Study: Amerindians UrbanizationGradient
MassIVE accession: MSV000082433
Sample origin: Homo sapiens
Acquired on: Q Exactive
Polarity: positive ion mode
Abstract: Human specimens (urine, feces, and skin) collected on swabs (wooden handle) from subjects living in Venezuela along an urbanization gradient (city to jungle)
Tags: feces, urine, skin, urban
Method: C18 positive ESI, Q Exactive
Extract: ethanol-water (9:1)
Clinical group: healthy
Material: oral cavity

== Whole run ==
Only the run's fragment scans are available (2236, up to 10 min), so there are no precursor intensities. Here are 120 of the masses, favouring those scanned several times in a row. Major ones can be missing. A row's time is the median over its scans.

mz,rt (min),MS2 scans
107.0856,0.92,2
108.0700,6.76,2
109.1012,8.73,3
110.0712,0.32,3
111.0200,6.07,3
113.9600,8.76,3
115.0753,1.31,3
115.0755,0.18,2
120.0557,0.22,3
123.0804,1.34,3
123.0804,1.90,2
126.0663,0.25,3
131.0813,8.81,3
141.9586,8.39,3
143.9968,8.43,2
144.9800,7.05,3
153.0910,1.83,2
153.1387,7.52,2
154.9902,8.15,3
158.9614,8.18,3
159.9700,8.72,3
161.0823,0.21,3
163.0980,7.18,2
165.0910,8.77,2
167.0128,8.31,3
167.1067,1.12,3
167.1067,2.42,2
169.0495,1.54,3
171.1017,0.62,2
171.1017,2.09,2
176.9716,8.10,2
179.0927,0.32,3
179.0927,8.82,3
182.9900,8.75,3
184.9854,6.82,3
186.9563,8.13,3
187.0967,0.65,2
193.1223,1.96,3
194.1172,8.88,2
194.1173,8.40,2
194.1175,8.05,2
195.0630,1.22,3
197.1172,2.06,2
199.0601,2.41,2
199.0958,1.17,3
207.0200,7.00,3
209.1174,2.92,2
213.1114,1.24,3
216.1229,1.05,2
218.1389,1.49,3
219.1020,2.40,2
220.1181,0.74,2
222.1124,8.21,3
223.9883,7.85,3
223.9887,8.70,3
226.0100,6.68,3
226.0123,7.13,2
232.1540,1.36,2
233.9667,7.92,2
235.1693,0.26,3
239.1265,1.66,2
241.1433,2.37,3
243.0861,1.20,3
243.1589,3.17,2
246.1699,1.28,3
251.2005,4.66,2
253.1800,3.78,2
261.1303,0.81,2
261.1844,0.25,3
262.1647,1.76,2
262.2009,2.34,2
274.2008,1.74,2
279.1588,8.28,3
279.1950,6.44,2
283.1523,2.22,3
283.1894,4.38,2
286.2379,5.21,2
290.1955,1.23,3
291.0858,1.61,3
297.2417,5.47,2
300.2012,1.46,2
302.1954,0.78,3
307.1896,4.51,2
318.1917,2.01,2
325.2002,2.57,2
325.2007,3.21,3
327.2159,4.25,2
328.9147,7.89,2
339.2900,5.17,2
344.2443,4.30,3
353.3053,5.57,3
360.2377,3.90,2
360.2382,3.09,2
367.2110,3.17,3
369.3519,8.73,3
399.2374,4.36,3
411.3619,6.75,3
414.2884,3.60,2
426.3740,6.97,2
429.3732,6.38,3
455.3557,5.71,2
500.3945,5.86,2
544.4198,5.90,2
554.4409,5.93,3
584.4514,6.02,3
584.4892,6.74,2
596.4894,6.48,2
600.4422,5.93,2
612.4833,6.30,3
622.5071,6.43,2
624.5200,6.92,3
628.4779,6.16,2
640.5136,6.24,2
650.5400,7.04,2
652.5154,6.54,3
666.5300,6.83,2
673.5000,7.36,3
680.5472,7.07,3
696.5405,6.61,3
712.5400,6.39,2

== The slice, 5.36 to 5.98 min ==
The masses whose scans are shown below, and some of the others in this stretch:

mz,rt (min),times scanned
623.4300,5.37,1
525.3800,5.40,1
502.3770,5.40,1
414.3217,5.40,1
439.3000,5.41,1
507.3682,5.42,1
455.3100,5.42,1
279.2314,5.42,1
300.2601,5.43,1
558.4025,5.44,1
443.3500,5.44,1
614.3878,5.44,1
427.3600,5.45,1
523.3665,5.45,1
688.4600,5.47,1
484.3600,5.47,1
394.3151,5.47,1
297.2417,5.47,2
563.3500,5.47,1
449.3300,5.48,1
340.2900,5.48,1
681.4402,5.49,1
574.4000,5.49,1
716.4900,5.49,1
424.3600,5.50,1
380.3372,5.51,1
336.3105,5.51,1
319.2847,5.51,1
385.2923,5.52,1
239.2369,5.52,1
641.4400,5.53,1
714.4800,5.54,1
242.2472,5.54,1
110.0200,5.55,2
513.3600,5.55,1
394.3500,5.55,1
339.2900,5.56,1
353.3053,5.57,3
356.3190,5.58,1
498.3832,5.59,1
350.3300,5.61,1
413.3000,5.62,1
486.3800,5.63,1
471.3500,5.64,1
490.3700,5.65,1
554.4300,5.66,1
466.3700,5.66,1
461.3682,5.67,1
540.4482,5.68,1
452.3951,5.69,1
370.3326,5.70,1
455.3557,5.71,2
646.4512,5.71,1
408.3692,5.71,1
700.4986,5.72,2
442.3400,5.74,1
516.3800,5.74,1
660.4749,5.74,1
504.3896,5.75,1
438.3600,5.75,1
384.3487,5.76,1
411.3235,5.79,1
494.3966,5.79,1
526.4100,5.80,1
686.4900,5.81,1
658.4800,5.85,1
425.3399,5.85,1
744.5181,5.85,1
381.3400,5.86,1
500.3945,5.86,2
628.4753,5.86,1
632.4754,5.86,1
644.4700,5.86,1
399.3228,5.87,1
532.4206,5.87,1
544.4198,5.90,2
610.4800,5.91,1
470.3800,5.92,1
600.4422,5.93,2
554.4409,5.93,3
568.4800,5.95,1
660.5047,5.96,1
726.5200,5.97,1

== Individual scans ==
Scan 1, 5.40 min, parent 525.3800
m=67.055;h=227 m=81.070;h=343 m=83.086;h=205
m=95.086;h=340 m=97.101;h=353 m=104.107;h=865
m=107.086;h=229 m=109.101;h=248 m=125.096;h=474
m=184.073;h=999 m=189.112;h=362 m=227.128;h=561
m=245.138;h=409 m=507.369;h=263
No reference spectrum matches. No formula scored well. Losses from the precursor: H2O to 507.369. Low-mass fragments fit 109.101 C8H13+, 107.086 C8H11+, 104.107 C5H14NO+, 97.101 C7H13+, 95.086 C7H11+, 83.086 C6H11+, 81.070 C6H9+, 67.055 C5H7+.

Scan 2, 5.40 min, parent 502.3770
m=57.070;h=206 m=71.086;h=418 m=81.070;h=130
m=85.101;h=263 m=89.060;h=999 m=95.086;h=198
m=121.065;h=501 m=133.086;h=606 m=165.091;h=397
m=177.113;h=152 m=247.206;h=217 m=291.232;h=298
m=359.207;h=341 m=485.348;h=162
Tentatively CCCCCCCCCc1ccc(OCCOCCOCCOCCOCCOCCO)cc1 or a related isomer (C27H48O7, [M+NH4]+).
Ranked candidates for C27H48O7 [M+NH4]+:
CCCCCCCCCc1ccc(OCCOCCOCCOCCOCCOCCO)cc1 (19%)
CCCCCCC(C)(C)c1ccc(OCCOCCOCCOCCOCCOCCO)cc1 (6%)
CCCCCCCCCc1ccccc1OCCOCCOCCOCCOCCOCCO (3%)
other (72%)
Peak assignments:
57.070 C4H9+
71.086 C5H11+
81.070 C6H9+
85.101 C6H13+
95.086 C7H11+
121.065 C8H9O+
165.091 C10H13O2+
247.206 C17H27O+
359.207 C18H31O7+
485.348 C27H49O7+ (loss of NH3)

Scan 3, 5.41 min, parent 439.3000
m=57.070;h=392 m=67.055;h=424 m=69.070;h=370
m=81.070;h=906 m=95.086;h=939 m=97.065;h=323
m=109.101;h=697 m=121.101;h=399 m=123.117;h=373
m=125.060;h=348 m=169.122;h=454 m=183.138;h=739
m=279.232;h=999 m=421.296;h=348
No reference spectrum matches. Tentative formulas, best first: C20H43N2O8+, score 0.09. Low-mass fragments fit 123.117 C9H15+, 109.101 C8H13+, 97.065 C6H9O+, 95.086 C7H11+, 81.070 C6H9+, 69.070 C5H9+, 67.055 C5H7+, 57.070 C4H9+.

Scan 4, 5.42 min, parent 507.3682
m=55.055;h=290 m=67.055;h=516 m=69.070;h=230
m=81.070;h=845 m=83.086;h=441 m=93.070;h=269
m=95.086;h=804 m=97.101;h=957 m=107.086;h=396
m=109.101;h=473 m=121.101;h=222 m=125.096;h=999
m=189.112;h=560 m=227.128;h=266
Best ion formula, uncertain: C30H51O6+.
Peak assignments:
55.055 C4H7+
67.055 C5H7+
69.070 C5H9+
81.070 C6H9+
83.086 C6H11+
93.070 C7H9+
95.086 C7H11+
97.101 C7H13+
107.086 C8H11+
109.101 C8H13+
189.112 C9H17O4+
227.128 C12H19O4+

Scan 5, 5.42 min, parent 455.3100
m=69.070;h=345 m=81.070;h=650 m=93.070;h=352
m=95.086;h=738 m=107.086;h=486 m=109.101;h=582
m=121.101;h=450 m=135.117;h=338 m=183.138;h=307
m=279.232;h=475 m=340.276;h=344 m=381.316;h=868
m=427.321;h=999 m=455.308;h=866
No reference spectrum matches. No formula scored well. Low-mass fragments fit 135.117 C10H15+, 109.101 C8H13+, 107.086 C8H11+, 95.086 C7H11+, 93.070 C7H9+, 81.070 C6H9+, 69.070 C5H9+.

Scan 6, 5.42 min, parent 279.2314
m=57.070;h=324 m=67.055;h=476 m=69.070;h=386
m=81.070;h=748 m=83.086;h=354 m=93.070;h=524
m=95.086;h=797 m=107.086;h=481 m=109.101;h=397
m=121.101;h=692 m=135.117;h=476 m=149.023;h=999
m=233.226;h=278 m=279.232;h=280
Ion formula C18H31O2+; adduct and structure open. Class: Fatty Acyls. Possibly formed in the source.
Peak assignments:
57.070 C4H9+
67.055 C5H7+
69.070 C5H9+
81.070 C6H9+
83.086 C6H11+
93.070 C7H9+
95.086 C7H11+
107.086 C8H11+
109.101 C8H13+
135.117 C10H15+
233.226 C17H29+ (loss of CH2O2)
279.232 C18H31O2+ precursor

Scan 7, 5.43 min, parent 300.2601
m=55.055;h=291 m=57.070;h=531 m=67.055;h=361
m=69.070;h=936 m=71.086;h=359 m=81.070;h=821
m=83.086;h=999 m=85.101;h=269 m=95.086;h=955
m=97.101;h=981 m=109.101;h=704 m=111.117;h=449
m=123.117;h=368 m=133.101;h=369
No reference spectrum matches. No formula scored well. Low-mass fragments fit 97.101 C7H13+, 95.086 C7H11+, 85.101 C6H13+, 83.086 C6H11+, 81.070 C6H9+, 71.086 C5H11+, 69.070 C5H9+, 67.055 C5H7+, 57.070 C4H9+, 55.055 C4H7+.

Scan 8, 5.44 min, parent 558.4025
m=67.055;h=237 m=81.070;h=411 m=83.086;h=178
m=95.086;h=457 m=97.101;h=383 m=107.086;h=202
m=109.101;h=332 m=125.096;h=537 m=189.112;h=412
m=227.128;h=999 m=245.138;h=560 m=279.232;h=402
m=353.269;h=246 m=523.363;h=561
Best ion formula, uncertain: C30H56NO8+.
Peak assignments:
67.055 C5H7+
81.070 C6H9+
83.086 C6H11+
95.086 C7H11+
97.101 C7H13+
107.086 C8H11+
109.101 C8H13+
189.112 C9H17O4+
227.128 C12H19O4+
245.138 C12H21O5+
279.232 C18H31O2+
353.269 C21H37O4+
523.363 C30H51O7+ (loss of H2O + NH3)

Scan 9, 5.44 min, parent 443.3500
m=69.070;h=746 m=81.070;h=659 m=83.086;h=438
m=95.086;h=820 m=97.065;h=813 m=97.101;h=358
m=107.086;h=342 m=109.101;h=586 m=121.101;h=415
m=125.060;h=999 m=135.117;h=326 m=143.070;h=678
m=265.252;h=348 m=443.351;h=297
Best ion formula, uncertain: C29H47O3+. This scan alone may not settle the call.
Peak assignments:
69.070 C5H9+
81.070 C6H9+
83.086 C6H11+
95.086 C7H11+
97.065 C6H9O+
97.101 C7H13+
107.086 C8H11+
109.101 C8H13+
125.060 C7H9O2+
135.117 C10H15+
143.070 C7H11O3+
265.252 C18H33O+
443.351 C29H47O3+ precursor

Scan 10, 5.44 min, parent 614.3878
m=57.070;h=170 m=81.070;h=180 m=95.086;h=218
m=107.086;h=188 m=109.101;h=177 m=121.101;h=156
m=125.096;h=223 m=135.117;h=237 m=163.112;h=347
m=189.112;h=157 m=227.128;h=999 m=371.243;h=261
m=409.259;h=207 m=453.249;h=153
Best ion formula, uncertain: C30H57NNaO10+. Another ion of the same compound would help confirm this.
Peak assignments:
57.070 C4H9+
81.070 C6H9+
95.086 C7H11+
107.086 C8H11+
109.101 C8H13+
135.117 C10H15+
163.112 C11H15O+
189.112 C9H17O4+
227.128 C12H19O4+
371.243 C20H35O6+
453.249 C22H38NaO8+

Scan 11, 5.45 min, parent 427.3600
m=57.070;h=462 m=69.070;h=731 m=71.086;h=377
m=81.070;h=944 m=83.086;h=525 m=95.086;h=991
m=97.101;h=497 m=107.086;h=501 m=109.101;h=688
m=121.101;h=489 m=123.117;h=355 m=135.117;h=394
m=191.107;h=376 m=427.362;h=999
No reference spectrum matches. Tentative formulas, best first: C26H51O2S+, score 0.66. Assuming C26H51O2S+: fragment formulas: 135.117 C10H15+, 123.117 C9H15+, 109.101 C8H13+, 107.086 C8H11+, 97.101 C7H13+, 95.086 C7H11+, 83.086 C6H11+, 81.070 C6H9+, 71.086 C5H11+, 69.070 C5H9+, 57.070 C4H9+.

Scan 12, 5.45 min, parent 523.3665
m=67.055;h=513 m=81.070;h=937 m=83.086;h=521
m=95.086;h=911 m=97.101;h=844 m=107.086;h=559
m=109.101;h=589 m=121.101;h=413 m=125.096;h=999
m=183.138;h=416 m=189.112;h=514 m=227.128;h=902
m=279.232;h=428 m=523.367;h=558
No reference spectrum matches. Tentative formulas, best first: C27H55O7S+, score 0.19. Low-mass fragments fit 109.101 C8H13+, 107.086 C8H11+, 97.101 C7H13+, 95.086 C7H11+, 83.086 C6H11+, 81.070 C6H9+, 67.055 C5H7+.

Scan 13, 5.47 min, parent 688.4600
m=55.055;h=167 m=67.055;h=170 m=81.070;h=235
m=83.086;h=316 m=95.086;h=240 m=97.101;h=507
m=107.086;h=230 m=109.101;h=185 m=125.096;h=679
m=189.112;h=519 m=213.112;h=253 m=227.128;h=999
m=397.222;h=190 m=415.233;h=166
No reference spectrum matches. Tentative formulas, best first: C36H66NO11+, score 0.18. Low-mass fragments fit 109.101 C8H13+, 107.086 C8H11+, 97.101 C7H13+, 95.086 C7H11+, 83.086 C6H11+, 81.070 C6H9+, 67.055 C5H7+, 55.055 C4H7+.

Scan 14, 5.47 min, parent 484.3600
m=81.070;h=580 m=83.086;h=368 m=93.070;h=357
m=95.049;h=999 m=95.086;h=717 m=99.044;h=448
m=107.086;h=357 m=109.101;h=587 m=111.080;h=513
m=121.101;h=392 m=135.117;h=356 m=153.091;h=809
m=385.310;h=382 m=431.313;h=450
Best ion formula, uncertain: C27H50NO6+. Another ion of the same compound would help confirm this.
Peak assignments:
81.070 C6H9+
83.086 C6H11+
93.070 C7H9+
95.049 C6H7O+
95.086 C7H11+
99.044 C5H7O2+
107.086 C8H11+
109.101 C8H13+
111.080 C7H11O+
135.117 C10H15+
153.091 C9H13O2+
385.310 C26H41O2+

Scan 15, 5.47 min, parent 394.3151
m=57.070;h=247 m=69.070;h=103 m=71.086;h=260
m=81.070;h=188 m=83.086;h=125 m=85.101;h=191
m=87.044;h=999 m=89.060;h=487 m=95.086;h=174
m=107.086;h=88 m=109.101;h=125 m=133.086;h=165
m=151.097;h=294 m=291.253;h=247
Best ion formula, uncertain: C20H44NO6+.
Ranked candidates for C20H40O6 [M+NH4]+:
methyl 3-[2-[2-(2-decoxyethoxy)ethoxy]ethoxy]propanoate, CCCCCCCCCCOCCOCCOCCOCCC(=O)OC (27%)
4-[2-[2-(2-decoxyethoxy)ethoxy]ethoxy]butanoic acid, CCCCCCCCCCOCCOCCOCCOCCCC(=O)O (3%)
other (70%)
Peak assignments:
57.070 C4H9+
69.070 C5H9+
71.086 C5H11+
81.070 C6H9+
83.086 C6H11+
85.101 C6H13+
87.044 C4H7O2+
89.060 C4H9O2+
95.086 C7H11+
107.086 C8H11+
109.101 C8H13+
151.097 C6H15O4+
291.253 C16H35O4+

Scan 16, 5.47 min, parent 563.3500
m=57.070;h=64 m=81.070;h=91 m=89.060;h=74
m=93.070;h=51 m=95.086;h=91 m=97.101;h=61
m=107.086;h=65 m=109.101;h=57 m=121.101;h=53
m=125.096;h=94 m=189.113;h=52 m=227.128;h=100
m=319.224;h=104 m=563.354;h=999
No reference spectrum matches. No formula scored well. Low-mass fragments fit 109.101 C8H13+, 107.086 C8H11+, 97.101 C7H13+, 95.086 C7H11+, 93.070 C7H9+, 89.060 C4H9O2+, 81.070 C6H9+, 57.070 C4H9+.

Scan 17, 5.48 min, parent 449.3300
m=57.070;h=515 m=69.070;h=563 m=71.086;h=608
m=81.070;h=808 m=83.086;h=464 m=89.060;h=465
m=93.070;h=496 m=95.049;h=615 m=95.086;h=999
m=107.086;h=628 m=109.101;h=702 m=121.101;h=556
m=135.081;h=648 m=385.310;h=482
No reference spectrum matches. Tentative formulas, best first: C24H49O5S+, score 0.43. Low-mass fragments fit 109.101 C8H13+, 107.086 C8H11+, 95.086 C7H11+, 93.070 C7H9+, 89.060 C4H9O2+, 83.086 C6H11+, 81.070 C6H9+, 71.086 C5H11+, 69.070 C5H9+, 57.070 C4H9+.

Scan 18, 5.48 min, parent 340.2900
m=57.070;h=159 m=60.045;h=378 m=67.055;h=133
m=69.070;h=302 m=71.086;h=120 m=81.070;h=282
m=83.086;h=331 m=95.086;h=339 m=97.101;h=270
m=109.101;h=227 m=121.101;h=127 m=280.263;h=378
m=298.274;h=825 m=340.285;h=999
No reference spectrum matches. No formula scored well. Low-mass fragments fit 109.101 C8H13+, 97.101 C7H13+, 95.086 C7H11+, 83.086 C6H11+, 81.070 C6H9+, 71.086 C5H11+, 69.070 C5H9+, 67.055 C5H7+, 60.045 C2H6NO+, 57.070 C4H9+.

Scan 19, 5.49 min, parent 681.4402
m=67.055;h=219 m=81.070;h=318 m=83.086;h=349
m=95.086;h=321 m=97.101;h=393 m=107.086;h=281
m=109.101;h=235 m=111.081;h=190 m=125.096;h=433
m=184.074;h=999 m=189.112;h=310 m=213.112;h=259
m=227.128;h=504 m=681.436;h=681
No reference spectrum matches. No formula scored well. Low-mass fragments fit 109.101 C8H13+, 107.086 C8H11+, 97.101 C7H13+, 95.086 C7H11+, 83.086 C6H11+, 81.070 C6H9+, 67.055 C5H7+.

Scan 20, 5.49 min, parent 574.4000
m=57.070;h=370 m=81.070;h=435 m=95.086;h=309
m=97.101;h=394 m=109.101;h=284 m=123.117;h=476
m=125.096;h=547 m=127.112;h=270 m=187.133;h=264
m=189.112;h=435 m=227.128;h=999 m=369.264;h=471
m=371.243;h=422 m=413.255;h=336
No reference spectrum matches. Tentative formulas, best first: C32H58NNaO4P+, score 0.08. Low-mass fragments fit 123.117 C9H15+, 109.101 C8H13+, 97.101 C7H13+, 95.086 C7H11+, 81.070 C6H9+, 57.070 C4H9+.

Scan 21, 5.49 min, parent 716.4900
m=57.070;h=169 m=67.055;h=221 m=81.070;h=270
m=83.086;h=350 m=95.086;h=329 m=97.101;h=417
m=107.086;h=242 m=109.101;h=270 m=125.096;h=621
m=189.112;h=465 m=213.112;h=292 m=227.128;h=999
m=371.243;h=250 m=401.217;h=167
C38H70NO11+; most likely C38H66O11 as [M+NH4]+. No structure assigned.
Peak assignments:
57.070 C4H9+
67.055 C5H7+
81.070 C6H9+
83.086 C6H11+
95.086 C7H11+
97.101 C7H13+
107.086 C8H11+
109.101 C8H13+
189.112 C9H17O4+
213.112 C11H17O4+
227.128 C12H19O4+
371.243 C20H35O6+
401.217 C20H33O8+

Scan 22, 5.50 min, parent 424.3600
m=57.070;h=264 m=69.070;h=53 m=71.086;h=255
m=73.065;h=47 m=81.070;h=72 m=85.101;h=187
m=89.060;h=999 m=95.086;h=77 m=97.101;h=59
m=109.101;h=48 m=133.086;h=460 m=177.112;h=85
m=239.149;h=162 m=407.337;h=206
Tentatively Laureth-5, CCCCCCCCCCCCOCCOCCOCCOCCOCCO or a related isomer (C22H46O6, [M+NH4]+). Class: Organooxygen compounds.
Peak assignments:
57.070 C4H9+
69.070 C5H9+
71.086 C5H11+
73.065 C4H9O+
81.070 C6H9+
85.101 C6H13+
95.086 C7H11+
97.101 C7H13+
109.101 C8H13+
239.149 C10H23O6+
407.337 C22H47O6+ (loss of NH3)

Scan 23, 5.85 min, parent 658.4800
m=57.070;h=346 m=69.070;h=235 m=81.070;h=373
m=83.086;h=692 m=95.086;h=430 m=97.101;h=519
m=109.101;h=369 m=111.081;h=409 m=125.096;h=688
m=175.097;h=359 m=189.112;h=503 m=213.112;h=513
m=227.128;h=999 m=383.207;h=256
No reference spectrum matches. Tentative formulas, best first: C36H69NO7P+, score 0.61. Top candidate: [M+H]+ of C36H68NO7P. Assuming C36H69NO7P+: peaks explained: 227.128 C12H19O4+, 213.112 C11H17O4+, 189.112 C9H17O4+, 175.097 C8H15O4+, 111.081 C7H11O+, 109.101 C8H13+, 97.101 C7H13+, 95.086 C7H11+, 83.086 C6H11+, 81.070 C6H9+, 69.070 C5H9+, 57.070 C4H9+.

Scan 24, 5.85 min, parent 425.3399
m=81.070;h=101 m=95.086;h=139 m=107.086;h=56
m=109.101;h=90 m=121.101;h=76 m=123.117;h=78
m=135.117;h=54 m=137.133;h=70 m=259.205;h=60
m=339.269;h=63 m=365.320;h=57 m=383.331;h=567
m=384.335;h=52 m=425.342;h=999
Best ion formula, uncertain: C29H45O2+. Class: Steroids and steroid derivatives. This scan alone may not settle the call.
Peak assignments:
81.070 C6H9+
95.086 C7H11+
107.086 C8H11+
109.101 C8H13+
123.117 C9H15+
135.117 C10H15+
137.133 C10H17+
259.205 C18H27O+
339.269 C24H35O+ (loss of C5H10O)
365.320 C27H41+ (loss of C2H4O2)
383.331 C27H43O+ (loss of C2H2O)
425.342 C29H45O2+ precursor

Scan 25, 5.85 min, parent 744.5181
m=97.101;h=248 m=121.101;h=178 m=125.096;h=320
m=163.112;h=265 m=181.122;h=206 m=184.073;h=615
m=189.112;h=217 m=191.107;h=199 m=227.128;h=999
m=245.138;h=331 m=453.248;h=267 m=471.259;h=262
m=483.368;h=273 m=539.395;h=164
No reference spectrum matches. Tentative formulas, best first: C40H75NO9P+, score 0.68. Top candidate: [M+H]+ of C40H74NO9P. Assuming C40H75NO9P+: fragments: 483.368 C28H51O6+, 245.138 C12H21O5+, 227.128 C12H19O4+, 191.107 C12H15O2+, 189.112 C9H17O4+, 184.073 C5H15NO4P+, 181.122 C11H17O2+, 163.112 C11H15O+, 97.101 C7H13+.

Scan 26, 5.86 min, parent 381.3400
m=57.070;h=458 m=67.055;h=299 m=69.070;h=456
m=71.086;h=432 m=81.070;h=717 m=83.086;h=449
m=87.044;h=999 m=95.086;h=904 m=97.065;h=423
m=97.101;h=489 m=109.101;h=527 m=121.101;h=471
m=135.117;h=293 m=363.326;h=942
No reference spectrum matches. No formula scored well. Low-mass fragments fit 135.117 C10H15+, 109.101 C8H13+, 97.101 C7H13+, 95.086 C7H11+, 87.044 C4H7O2+, 83.086 C6H11+, 81.070 C6H9+, 71.086 C5H11+, 69.070 C5H9+, 67.055 C5H7+, 57.070 C4H9+.

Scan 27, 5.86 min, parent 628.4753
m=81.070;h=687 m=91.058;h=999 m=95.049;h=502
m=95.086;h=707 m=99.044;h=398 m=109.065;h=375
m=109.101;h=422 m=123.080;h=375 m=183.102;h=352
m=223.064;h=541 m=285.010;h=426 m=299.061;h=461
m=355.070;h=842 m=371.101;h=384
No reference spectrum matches. No formula scored well. Low-mass fragments fit 109.101 C8H13+, 95.086 C7H11+, 81.070 C6H9+.

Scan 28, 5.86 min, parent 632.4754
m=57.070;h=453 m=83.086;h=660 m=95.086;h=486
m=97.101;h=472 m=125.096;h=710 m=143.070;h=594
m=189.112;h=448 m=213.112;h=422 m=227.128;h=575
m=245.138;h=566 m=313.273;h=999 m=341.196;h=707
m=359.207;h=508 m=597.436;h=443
Best ion formula, uncertain: C34H66NO9+.
Peak assignments:
57.070 C4H9+
83.086 C6H11+
95.086 C7H11+
97.101 C7H13+
143.070 C7H11O3+
189.112 C9H17O4+
213.112 C11H17O4+
227.128 C12H19O4+
245.138 C12H21O5+
313.273 C19H37O3+
341.196 C18H29O6+
359.207 C18H31O7+
597.436 C34H61O8+ (loss of H2O + NH3)

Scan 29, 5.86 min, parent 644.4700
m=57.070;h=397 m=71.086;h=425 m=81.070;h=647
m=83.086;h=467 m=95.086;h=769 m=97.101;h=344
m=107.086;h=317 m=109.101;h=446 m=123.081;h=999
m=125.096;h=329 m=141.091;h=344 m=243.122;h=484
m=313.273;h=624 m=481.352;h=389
C35H66NO9+; most likely C35H62O9 as [M+NH4]+. No structure assigned.
Peak assignments:
57.070 C4H9+
71.086 C5H11+
81.070 C6H9+
83.086 C6H11+
95.086 C7H11+
97.101 C7H13+
107.086 C8H11+
109.101 C8H13+
141.091 C8H13O2+
243.122 C12H19O5+
313.273 C19H37O3+
481.352 C28H49O6+

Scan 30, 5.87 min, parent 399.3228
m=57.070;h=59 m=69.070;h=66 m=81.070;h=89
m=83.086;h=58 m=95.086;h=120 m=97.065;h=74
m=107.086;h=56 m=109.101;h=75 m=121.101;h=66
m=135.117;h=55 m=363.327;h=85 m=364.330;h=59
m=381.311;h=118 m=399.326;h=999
Best ion formula, uncertain: C27H43O2+.
Ranked candidates for C27H44O3 [M+H-H2O]+:
Secalciferol, C=C1CCC(O)CC1=CC=C1CCCC2(C)C1CCC2C(C)CCC(O)C(C)(C)O (6%)
Calcitriol, C=C1C(=CC=C2CCCC3(C)C2CCC3C(C)CCCC(C)(C)O)CC(O)CC1O (5%)
other (89%)
Peak assignments:
57.070 C4H9+
69.070 C5H9+
81.070 C6H9+
83.086 C6H11+
95.086 C7H11+
97.065 C6H9O+
107.086 C8H11+
109.101 C8H13+
135.117 C10H15+
399.326 C27H43O2+ precursor

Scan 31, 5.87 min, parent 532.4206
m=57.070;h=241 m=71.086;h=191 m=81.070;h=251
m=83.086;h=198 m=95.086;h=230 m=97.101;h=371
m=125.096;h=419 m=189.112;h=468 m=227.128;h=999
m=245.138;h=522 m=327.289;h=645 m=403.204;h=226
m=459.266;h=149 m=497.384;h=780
Best ion formula, uncertain: C29H58NO7+.
Peak assignments:
57.070 C4H9+
71.086 C5H11+
81.070 C6H9+
83.086 C6H11+
95.086 C7H11+
97.101 C7H13+
189.112 C9H17O4+
227.128 C12H19O4+
245.138 C12H21O5+
327.289 C20H39O3+
497.384 C29H53O6+ (loss of H2O + NH3)

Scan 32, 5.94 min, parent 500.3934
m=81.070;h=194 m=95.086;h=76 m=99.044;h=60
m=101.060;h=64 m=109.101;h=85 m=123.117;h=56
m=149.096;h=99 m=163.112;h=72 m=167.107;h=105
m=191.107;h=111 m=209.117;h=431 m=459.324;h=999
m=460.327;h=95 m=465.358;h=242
C28H54NO6+; most likely C28H50O6 as [M+NH4]+. No structure assigned.
Peak assignments:
81.070 C6H9+
95.086 C7H11+
99.044 C5H7O2+
101.060 C5H9O2+
109.101 C8H13+
123.117 C9H15+
163.112 C11H15O+
167.107 C10H15O2+
191.107 C12H15O2+
209.117 C12H17O3+
465.358 C28H49O5+ (loss of H2O + NH3)

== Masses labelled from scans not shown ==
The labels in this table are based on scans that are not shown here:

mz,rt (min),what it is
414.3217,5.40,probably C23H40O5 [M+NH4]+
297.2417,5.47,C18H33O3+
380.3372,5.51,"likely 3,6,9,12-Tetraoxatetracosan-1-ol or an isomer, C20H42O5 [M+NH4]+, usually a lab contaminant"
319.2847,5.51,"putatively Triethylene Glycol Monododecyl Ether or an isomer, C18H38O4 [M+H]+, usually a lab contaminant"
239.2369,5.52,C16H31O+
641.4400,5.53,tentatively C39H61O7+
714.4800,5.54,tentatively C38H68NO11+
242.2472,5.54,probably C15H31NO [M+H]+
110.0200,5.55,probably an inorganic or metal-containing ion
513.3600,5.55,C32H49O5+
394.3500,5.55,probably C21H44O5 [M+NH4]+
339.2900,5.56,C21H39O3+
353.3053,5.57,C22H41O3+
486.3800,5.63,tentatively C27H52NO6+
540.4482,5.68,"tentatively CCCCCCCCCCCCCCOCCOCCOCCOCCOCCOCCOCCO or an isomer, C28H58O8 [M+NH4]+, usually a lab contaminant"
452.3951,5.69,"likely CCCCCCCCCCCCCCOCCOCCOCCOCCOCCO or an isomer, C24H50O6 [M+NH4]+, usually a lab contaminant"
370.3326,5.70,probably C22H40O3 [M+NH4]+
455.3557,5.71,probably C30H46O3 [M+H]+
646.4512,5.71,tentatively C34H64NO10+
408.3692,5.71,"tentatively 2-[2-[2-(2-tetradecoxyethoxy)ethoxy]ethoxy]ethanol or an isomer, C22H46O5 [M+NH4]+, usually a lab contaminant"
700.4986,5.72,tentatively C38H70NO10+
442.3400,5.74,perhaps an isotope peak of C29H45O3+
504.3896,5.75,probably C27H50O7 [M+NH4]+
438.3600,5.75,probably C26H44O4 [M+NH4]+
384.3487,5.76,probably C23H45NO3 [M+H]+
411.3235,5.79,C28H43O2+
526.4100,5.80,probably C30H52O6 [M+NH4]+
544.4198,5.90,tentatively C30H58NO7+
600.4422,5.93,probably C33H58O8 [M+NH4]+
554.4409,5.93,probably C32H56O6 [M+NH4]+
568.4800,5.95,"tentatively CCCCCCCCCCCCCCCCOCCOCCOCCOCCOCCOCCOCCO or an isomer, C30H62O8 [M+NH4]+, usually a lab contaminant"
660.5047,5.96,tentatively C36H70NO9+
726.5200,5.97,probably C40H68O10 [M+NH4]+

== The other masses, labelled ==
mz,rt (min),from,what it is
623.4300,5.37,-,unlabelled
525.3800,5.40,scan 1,unlabelled
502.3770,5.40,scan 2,"tentatively CCCCCCCCCc1ccc(OCCOCCOCCOCCOCCOCCO)cc1 or an isomer, C27H48O7 [M+NH4]+, usually a lab contaminant"
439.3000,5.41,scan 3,unlabelled
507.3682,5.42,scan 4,tentatively C30H51O6+
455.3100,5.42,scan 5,unlabelled
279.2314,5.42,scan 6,C18H31O2+
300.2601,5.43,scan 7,unlabelled
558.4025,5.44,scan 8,tentatively C30H56NO8+
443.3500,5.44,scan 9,tentatively C29H47O3+
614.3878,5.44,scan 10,tentatively C30H57NNaO10+
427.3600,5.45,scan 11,unlabelled
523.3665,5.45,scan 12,unlabelled
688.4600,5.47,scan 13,unlabelled
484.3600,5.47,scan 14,tentatively C27H50NO6+
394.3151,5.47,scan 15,tentatively C20H44NO6+
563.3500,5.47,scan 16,unlabelled
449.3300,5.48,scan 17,unlabelled
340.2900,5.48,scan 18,unlabelled
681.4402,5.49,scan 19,unlabelled
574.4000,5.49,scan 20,unlabelled
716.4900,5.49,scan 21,probably C38H66O11 [M+NH4]+
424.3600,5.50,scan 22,"tentatively Laureth-5 or an isomer, C22H46O6 [M+NH4]+, usually a lab contaminant"
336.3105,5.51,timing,"probably [M+NH4]+ of the molecule that gives 319.2847 (putatively Triethylene Glycol Monododecyl Ether or an isomer), usually a lab contaminant"
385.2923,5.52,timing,"probably [M+Na]+ of the molecule that gives 380.3372 (likely 3,6,9,12-Tetraoxatetracosan-1-ol or an isomer), usually a lab contaminant"
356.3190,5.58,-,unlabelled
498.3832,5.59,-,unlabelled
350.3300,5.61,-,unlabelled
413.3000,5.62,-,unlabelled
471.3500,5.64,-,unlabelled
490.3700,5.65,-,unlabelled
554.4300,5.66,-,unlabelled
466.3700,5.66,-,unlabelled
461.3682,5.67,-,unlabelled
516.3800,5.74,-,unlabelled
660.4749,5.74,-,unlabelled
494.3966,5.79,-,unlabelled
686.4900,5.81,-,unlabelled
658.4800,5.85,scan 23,unlabelled
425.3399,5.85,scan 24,tentatively C29H45O2+
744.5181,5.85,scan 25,unlabelled
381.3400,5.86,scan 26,unlabelled
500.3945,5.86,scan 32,probably C28H50O6 [M+NH4]+
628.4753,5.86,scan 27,unlabelled
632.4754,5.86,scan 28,tentatively C34H66NO9+
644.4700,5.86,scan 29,probably C35H62O9 [M+NH4]+
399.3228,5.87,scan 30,tentatively C27H43O2+
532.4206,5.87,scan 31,tentatively C29H58NO7+
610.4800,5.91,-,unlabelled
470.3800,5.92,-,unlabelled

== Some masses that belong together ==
- At 5.51 min, 2 masses probably come from one molecule, likely 3,6,9,12-Tetraoxatetracosan-1-ol or an isomer (C20H42O5), usually a lab contaminant: 380.3372 [M+NH4]+ and 385.2923 [M+Na]+.
- At 5.51 min, 2 masses probably come from one molecule, putatively Triethylene Glycol Monododecyl Ether or an isomer (C18H38O4), usually a lab contaminant: 319.2847 [M+H]+ and 336.3105 [M+NH4]+.